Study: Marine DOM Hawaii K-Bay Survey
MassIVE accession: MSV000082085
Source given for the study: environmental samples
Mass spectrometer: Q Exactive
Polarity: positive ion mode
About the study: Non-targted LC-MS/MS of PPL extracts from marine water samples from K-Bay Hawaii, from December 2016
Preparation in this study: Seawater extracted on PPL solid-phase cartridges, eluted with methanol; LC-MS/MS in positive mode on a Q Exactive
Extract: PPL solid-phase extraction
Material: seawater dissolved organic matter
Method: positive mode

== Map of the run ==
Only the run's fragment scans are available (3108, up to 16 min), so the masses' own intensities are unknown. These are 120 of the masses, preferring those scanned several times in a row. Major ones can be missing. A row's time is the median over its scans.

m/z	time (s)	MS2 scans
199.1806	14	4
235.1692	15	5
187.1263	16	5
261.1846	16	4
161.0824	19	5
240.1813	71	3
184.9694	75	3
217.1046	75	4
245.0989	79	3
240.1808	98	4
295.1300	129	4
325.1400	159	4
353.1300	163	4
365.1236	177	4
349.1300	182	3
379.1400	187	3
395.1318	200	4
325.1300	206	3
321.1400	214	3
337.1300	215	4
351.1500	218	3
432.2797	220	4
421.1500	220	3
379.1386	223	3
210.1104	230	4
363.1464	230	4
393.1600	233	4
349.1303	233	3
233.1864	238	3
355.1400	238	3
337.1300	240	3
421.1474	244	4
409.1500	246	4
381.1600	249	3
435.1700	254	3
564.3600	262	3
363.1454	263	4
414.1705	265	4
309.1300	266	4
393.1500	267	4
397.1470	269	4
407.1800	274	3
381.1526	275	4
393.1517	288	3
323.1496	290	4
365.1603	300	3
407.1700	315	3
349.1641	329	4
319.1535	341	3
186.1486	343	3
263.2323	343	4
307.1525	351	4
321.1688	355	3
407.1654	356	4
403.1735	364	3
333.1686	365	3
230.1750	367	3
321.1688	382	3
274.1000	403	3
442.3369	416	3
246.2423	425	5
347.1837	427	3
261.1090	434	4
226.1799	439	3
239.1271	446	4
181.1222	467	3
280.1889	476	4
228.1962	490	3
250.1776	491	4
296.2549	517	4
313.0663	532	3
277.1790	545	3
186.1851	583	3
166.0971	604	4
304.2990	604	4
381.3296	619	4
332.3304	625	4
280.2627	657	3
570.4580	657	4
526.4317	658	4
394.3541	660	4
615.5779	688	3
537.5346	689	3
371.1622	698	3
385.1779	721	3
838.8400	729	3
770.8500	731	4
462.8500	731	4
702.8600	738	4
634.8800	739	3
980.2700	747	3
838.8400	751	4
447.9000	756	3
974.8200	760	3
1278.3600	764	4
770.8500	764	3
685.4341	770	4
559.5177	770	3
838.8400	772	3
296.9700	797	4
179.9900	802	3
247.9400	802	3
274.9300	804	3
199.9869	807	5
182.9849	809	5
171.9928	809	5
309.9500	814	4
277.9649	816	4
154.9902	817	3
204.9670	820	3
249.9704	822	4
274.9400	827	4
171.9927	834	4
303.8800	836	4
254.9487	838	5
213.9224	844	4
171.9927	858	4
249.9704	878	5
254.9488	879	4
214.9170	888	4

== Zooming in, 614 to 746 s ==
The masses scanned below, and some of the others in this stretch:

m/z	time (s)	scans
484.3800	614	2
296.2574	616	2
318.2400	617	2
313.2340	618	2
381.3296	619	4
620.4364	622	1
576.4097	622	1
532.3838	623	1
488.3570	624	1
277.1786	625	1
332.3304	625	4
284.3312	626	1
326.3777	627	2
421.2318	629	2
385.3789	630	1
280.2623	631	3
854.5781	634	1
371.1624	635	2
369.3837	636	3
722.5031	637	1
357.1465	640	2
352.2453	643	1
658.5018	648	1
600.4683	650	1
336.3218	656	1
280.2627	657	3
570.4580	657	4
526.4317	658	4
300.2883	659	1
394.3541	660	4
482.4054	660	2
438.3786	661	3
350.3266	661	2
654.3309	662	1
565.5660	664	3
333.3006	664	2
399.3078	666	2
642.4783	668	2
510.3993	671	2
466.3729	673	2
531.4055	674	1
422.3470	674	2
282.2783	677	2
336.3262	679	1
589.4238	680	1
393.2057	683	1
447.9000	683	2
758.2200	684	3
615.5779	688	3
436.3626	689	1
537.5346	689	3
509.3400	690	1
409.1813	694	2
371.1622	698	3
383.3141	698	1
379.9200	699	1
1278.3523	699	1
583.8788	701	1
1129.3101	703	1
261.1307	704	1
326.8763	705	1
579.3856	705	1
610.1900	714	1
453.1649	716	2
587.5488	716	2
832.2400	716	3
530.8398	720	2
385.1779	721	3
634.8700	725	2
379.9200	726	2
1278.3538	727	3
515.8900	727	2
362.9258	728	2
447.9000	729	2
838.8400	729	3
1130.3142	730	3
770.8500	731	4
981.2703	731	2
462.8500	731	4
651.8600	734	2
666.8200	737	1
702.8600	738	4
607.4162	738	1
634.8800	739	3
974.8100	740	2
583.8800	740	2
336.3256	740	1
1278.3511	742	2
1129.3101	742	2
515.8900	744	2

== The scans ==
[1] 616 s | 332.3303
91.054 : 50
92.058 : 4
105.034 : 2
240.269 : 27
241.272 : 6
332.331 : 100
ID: Assigned ions: 240.269 C16H34N+, 91.054 C7H7+. Benzyl-dimethyl-tetradecylammonium, CCCCCCCCCCCCCC[N+](C)(C)Cc1ccccc1 or a close isomer (C23H42N, [M]+). Confidence 0.95. Class: Benzene and substituted derivatives.

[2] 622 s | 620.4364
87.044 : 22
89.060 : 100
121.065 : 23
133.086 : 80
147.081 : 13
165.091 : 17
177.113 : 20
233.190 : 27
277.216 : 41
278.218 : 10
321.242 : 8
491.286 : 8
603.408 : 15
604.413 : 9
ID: Assigned ions: 277.216 C18H29O2+, 233.190 C16H25O+, 133.086 C6H13O3+, 89.060 C4H9O2+. Tentatively Igepal CA, CC(C)(C)CC(C)(C)c1ccc(OCCOCCOCCOCCOCCOCCOCCOCCOCCO)cc1 (C32H58O10, [M+NH4]+). Confidence 0.56. Class: Benzene and substituted derivatives.
Possible structures for C32H58O10 [M+NH4]+ (probability): 0.56 Igepal CA, CC(C)(C)CC(C)(C)c1ccc(OCCOCCOCCOCCOCCOCCOCCOCCOCCO)cc1; 0.13 CCCCCCCCc1ccc(OCCOCCOCCOCCOCCOCCOCCOCCOCCO)cc1; 0.31 not listed

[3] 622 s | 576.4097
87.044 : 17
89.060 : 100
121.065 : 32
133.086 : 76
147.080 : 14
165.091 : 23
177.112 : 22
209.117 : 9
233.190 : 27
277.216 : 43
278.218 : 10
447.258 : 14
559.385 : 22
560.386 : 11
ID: Peaks explained: 277.216 C18H29O2+, 133.086 C6H13O3+, 121.065 C8H9O+, 89.060 C4H9O2+. Tentatively Anapoe-X-114, CC(C)(C)CC(C)(C)c1ccc(OCCOCCOCCOCCOCCOCCOCCOCCO)cc1 (C30H54O9, [M+NH4]+). Confidence 0.52.
Possible structures for C30H54O9 [M+NH4]+ (probability): 0.52 Anapoe-X-114, CC(C)(C)CC(C)(C)c1ccc(OCCOCCOCCOCCOCCOCCOCCOCCO)cc1; 0.11 CCCCCCCCc1ccc(OCCOCCOCCOCCOCCOCCOCCOCCO)cc1; 0.37 not listed

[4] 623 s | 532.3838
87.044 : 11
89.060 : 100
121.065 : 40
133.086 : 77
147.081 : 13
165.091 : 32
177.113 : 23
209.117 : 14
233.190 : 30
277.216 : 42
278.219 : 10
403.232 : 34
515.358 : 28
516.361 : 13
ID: [M+NH4]+ of C28H50O8, probably CC(C)(C)CC(C)(C)c1ccc(OCCOCCOCCOCCOCCOCCOCCO)cc1. Confidence 0.77. Class: Benzene and substituted derivatives.
Possible structures for C28H50O8 [M+NH4]+ (probability): 0.77 CC(C)(C)CC(C)(C)c1ccc(OCCOCCOCCOCCOCCOCCOCCO)cc1; 0.23 not listed

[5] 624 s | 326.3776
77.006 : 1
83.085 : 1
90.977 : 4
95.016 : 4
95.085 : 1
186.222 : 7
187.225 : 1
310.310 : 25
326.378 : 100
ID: Best ion formula, uncertain: C22H48N+. This spectrum alone may not be enough to confirm it.

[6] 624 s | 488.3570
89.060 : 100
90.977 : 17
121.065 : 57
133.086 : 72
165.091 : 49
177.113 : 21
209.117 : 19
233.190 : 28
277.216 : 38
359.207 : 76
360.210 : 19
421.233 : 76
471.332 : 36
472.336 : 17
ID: Assigned product ions: 359.207 C18H31O7+, 121.065 C8H9O+. [M+NH4]+ of C26H46O7, probably CC(C)(C)CC(C)(C)c1ccc(OCCOCCOCCOCCOCCOCCO)cc1. Confidence 0.71. Class: Benzene and substituted derivatives.
Possible structures for C26H46O7 [M+NH4]+ (probability): 0.71 CC(C)(C)CC(C)(C)c1ccc(OCCOCCOCCOCCOCCOCCO)cc1; 0.29 not listed

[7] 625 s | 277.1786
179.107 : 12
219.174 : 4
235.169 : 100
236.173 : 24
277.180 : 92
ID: Fragments: 235.169 C15H23O2+, 179.107 C11H15O2+. C17H25O3+; most likely C17H24O3 as [M+H]+. No structure assigned. Confidence 0.73.
Possible structures for C17H24O3 [M+H]+ (probability): 0.09 (3,6-ditert-butyl-2-formylphenyl) acetate, CC(=O)Oc1c(C(C)(C)C)ccc(C(C)(C)C)c1C=O; 0.04 (2,6-ditert-butyl-4-formylphenyl) acetate, CC(=O)Oc1c(C(C)(C)C)cc(C=O)cc1C(C)(C)C; 0.03 CC(=O)OC=C1C=C(C(C)(C)C)C(=O)C(C(C)(C)C)=C1; 0.84 not listed

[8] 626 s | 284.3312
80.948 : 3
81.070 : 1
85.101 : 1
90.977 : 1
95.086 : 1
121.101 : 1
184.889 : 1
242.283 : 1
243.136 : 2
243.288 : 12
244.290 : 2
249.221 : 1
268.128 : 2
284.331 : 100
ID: Mass differences fit C3H6 to 242.283. By mass alone: 85.101 C6H13+.

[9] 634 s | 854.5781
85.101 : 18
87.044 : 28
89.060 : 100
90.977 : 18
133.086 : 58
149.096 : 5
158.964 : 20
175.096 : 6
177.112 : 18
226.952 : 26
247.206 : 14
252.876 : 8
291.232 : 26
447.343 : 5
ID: Assigned product ions: 291.232 C19H31O2+, 133.086 C6H13O3+, 89.060 C4H9O2+, 87.044 C4H7O2+. C43H84NO15+; most likely C43H80O15 as [M+NH4]+. No structure assigned. Confidence 0.84.
Possible structures for C43H80O15 [M+NH4]+ (probability): 0.53 CCCCCCCCCc1ccc(OCCOCCOCCOCCOCCOCCOCCOCCOCCOCCOCCOCCOCCOCCO)cc1; 0.05 CCCCCCC(C)(C)c1ccc(OCCOCCOCCOCCOCCOCCOCCOCCOCCOCCOCCOCCOCCOCCO)cc1; 0.42 not listed

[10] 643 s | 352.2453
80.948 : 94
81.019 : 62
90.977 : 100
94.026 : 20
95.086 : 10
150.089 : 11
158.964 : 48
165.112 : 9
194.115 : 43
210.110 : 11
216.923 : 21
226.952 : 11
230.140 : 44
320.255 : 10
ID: Assigned product ions: 230.140 C11H20NO4+, 210.110 C9H17NNaO3+, 194.115 C9H17NNaO2+, 150.089 C7H13NNaO+, 95.086 C7H11+, 94.026 C3H5NNaO+. C18H35NNaO4+; most likely C18H35NO4 as [M+Na]+. No structure assigned.

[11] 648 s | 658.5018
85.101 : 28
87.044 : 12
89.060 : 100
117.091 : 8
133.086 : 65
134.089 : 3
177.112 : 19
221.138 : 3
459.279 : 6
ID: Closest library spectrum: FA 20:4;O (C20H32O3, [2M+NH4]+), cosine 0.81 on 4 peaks; too weak to name it. By mass alone: 89.060 C4H9O2+, 87.044 C4H7O2+, 85.101 C6H13+. Possible markers: 89.060 (polyethylene glycol unit).

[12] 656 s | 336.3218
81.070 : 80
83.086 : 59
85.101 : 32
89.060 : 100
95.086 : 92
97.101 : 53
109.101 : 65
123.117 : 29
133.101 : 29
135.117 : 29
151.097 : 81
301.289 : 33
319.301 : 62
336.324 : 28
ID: By mass alone: 109.101 C8H13+, 95.086 C7H11+, 89.060 C4H9O2+, 83.086 C6H11+, 81.070 C6H9+. Possible markers: 89.060 (polyethylene glycol unit).

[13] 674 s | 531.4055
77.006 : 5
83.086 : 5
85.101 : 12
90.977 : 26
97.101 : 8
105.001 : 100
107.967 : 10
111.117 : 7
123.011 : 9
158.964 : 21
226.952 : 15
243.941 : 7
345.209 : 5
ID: Peaks explained: 105.001 C3H5O2S+, 85.101 C6H13+. C30H59O5S+; most likely C30H58O5S as [M+H]+. No structure assigned. Confidence 0.99. Class: Carboxylic acids and derivatives.
Possible structures for C30H58O5S [M+H]+ (probability): 0.20 Didodecyl 3,3'-sulphinylbispropionate, CCCCCCCCCCCCOC(=O)CC[S+]([O-])CCC(=O)OCCCCCCCCCCCC; 0.07 CCCCCCCCCCCCOC(=O)CCSCC(O)C(=O)OCCCCCCCCCCCC; 0.06 CCCCCCCCCCCCOC(=O)CCSCCC(=O)OCCCCCCCCCCCCO (in silico); 0.05 CCCCCCCCCCCCOC(=O)CCSCCC(=O)OCCCCCCC(O)CCCCC; 0.62 not listed

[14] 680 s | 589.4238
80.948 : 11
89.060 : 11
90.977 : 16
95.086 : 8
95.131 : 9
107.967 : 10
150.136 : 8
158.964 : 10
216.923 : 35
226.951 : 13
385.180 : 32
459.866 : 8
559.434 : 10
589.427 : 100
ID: Best ion formula, uncertain: C30H62NaO9+. Another ion of the same compound would help confirm this.

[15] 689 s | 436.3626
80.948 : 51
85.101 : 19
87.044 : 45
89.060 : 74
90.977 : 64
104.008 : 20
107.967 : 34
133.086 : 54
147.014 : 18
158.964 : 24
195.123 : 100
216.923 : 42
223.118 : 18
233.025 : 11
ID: By mass alone: 89.060 C4H9O2+, 87.044 C4H7O2+, 85.101 C6H13+. Possible markers: 89.060 (polyethylene glycol unit).

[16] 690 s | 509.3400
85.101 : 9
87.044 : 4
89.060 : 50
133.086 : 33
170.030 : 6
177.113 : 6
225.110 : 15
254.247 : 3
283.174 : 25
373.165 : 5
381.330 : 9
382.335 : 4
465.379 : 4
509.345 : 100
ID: By mass alone: 89.060 C4H9O2+, 87.044 C4H7O2+, 85.101 C6H13+. Possible markers: 89.060 (polyethylene glycol unit).

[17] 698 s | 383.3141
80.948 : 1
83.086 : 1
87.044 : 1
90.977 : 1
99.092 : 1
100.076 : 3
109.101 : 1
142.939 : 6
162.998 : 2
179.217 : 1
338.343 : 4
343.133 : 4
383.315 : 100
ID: Best ion formula, uncertain: C21H44NaO4+. Another ion of the same compound would help confirm this.

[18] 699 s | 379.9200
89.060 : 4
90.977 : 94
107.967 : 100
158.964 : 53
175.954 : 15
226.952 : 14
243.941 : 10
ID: Reads as inorganic or metal-containing ion. Confidence 0.80.

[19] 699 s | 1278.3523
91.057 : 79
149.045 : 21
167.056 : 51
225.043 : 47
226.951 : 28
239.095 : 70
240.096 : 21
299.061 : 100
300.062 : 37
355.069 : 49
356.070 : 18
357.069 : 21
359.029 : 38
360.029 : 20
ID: Reads as siloxane background ion. Confidence 0.95.

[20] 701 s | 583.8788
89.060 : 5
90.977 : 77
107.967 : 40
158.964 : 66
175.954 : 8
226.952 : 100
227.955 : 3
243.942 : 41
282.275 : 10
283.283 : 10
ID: Reads as inorganic or metal-containing ion. Confidence 0.80.

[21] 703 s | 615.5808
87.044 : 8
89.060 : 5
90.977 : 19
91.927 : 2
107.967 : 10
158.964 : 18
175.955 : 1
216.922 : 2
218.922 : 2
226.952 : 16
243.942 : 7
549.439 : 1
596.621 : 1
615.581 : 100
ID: Reads as inorganic or metal-containing ion. Confidence 0.80.

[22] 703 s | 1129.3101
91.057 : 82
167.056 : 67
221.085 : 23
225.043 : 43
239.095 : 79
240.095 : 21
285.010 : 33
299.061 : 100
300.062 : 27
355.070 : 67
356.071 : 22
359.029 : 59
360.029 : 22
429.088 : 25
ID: Reads as siloxane background ion. Confidence 0.95.

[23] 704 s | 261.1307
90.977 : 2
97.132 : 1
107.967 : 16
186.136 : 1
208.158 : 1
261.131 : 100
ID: Ranked ion formulas (unconfirmed): C16H21OS+, score 0.20.

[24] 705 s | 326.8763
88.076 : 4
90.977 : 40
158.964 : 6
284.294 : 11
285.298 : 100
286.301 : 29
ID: Probably not a sample metabolite as such: salt cluster ion, C2H6O6Cl2Na4K+. Confidence 0.89.

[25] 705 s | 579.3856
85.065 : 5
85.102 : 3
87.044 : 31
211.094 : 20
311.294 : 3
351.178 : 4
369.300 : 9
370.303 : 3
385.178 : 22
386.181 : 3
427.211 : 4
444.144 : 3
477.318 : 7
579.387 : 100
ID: Best ion formula, uncertain: C31H56NaO8+.

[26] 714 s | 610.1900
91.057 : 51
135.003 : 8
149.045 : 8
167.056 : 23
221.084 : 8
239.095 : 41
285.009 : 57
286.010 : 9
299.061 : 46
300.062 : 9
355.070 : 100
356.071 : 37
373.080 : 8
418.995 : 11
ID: Reads as siloxane background ion. Confidence 0.95.

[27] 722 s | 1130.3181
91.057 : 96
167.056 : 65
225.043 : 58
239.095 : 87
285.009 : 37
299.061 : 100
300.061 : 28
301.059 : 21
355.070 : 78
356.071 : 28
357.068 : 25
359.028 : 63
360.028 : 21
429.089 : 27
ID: Reads as siloxane background ion. Confidence 0.95.

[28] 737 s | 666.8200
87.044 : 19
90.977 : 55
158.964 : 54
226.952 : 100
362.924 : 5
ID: Reads as inorganic or metal-containing ion. Confidence 0.80.

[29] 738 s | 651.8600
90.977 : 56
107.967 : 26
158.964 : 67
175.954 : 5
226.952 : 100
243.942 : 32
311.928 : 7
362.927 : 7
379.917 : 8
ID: Reads as inorganic or metal-containing ion. Confidence 0.80.

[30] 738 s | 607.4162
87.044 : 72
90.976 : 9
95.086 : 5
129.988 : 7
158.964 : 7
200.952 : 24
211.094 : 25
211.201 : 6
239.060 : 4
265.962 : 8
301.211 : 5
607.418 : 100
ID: Best ion formula, uncertain: C33H60NaO8+.

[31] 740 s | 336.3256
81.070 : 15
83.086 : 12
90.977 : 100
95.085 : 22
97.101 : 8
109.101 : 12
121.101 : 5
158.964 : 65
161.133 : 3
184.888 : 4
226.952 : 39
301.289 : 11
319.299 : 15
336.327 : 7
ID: Peaks explained: 319.299 C22H39O+, 301.289 C22H37+, 109.101 C8H13+, 95.085 C7H11+, 83.086 C6H11+, 81.070 C6H9+. Composition C22H42NO+; not identified further. Much of the strong signal is not assigned to this ion.

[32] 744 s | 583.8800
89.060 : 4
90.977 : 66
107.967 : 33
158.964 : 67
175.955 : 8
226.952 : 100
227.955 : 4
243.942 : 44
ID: Reads as inorganic or metal-containing ion. Confidence 0.80.

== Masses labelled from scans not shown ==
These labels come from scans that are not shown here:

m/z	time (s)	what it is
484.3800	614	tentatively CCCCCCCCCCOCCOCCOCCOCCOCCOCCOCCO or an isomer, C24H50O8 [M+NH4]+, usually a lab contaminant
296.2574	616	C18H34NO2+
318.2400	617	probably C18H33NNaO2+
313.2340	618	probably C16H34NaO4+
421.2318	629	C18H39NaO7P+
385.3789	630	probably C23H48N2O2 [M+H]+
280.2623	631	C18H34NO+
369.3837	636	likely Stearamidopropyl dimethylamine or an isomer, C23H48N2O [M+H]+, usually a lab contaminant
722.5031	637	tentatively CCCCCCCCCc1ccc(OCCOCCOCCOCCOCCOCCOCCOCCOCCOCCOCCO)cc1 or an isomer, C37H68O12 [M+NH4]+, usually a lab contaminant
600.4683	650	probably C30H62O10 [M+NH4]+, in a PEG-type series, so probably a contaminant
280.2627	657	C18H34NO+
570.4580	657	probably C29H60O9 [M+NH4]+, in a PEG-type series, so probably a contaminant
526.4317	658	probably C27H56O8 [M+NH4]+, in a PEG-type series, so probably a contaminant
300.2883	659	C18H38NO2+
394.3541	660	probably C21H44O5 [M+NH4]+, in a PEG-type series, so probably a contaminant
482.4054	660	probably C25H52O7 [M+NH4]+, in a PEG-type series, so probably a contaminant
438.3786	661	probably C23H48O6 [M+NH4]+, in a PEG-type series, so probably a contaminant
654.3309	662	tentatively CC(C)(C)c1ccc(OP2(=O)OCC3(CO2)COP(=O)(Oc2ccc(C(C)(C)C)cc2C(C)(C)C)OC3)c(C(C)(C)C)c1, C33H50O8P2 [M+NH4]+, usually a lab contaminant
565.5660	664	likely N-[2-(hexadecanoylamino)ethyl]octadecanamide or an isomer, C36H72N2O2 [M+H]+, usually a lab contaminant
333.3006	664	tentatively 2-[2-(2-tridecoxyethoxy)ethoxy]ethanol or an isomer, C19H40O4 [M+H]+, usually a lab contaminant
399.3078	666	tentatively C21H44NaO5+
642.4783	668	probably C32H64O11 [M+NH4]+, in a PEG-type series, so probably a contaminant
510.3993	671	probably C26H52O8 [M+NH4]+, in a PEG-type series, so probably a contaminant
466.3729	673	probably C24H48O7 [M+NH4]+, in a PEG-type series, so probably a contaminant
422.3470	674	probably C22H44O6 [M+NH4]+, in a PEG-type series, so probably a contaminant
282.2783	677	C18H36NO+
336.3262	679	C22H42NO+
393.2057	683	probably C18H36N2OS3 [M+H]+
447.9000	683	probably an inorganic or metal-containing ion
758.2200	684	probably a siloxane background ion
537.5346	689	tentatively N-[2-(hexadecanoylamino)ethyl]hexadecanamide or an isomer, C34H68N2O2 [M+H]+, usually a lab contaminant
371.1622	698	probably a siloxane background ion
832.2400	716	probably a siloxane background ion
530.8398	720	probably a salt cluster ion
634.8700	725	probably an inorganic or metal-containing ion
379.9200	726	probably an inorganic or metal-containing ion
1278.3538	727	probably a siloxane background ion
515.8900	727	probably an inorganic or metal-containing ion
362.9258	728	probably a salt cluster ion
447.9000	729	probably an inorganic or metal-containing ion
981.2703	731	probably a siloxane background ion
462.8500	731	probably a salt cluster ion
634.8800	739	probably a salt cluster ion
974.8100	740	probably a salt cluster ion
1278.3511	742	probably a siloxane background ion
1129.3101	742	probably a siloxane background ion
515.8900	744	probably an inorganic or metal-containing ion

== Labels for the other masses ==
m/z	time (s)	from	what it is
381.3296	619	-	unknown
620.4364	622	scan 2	tentatively Igepal CA, C32H58O10 [M+NH4]+, usually a lab contaminant
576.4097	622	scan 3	tentatively Anapoe-X-114, C30H54O9 [M+NH4]+, usually a lab contaminant
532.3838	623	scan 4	likely CC(C)(C)CC(C)(C)c1ccc(OCCOCCOCCOCCOCCOCCOCCO)cc1, C28H50O8 [M+NH4]+, usually a lab contaminant
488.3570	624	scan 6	likely CC(C)(C)CC(C)(C)c1ccc(OCCOCCOCCOCCOCCOCCO)cc1, C26H46O7 [M+NH4]+, usually a lab contaminant
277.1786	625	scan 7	probably C17H24O3 [M+H]+
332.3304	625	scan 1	Benzyl-dimethyl-tetradecylammonium or an isomer, C23H42N [M]+, usually a lab contaminant
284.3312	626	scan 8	unknown
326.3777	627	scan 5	tentatively C22H48N+
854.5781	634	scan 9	probably C43H80O15 [M+NH4]+
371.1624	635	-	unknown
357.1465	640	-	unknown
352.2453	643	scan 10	probably C18H35NO4 [M+Na]+
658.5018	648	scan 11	unknown
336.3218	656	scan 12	unknown
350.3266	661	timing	probably [M+NH4]+ of the molecule that gives 333.3006 (tentatively 2-[2-(2-tridecoxyethoxy)ethoxy]ethanol or an isomer), usually a lab contaminant
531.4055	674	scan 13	probably C30H58O5S [M+H]+
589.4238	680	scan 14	tentatively C30H62NaO9+
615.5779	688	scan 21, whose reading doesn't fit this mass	unknown
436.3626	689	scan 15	unknown
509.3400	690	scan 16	unknown
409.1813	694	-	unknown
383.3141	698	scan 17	tentatively C21H44NaO4+
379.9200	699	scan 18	probably an inorganic or metal-containing ion
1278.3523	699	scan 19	probably a siloxane background ion
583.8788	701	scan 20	probably an inorganic or metal-containing ion
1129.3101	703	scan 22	probably a siloxane background ion
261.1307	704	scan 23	unknown
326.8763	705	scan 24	probably a salt cluster ion
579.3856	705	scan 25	tentatively C31H56NaO8+
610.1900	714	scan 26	probably a siloxane background ion
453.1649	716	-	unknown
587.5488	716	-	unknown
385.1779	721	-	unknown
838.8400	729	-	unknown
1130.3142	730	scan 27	probably a siloxane background ion
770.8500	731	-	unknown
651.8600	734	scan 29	probably an inorganic or metal-containing ion
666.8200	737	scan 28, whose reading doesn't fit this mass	unknown
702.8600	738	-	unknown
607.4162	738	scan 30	tentatively C33H60NaO8+
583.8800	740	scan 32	probably an inorganic or metal-containing ion
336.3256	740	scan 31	probably C22H42NO+ (the spectrum may be mixed)

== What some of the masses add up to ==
- At 664 s, 2 masses probably come from one molecule, tentatively 2-[2-(2-tridecoxyethoxy)ethoxy]ethanol or an isomer (C19H40O4), usually a lab contaminant: 333.3006 [M+H]+ and 350.3266 [M+NH4]+.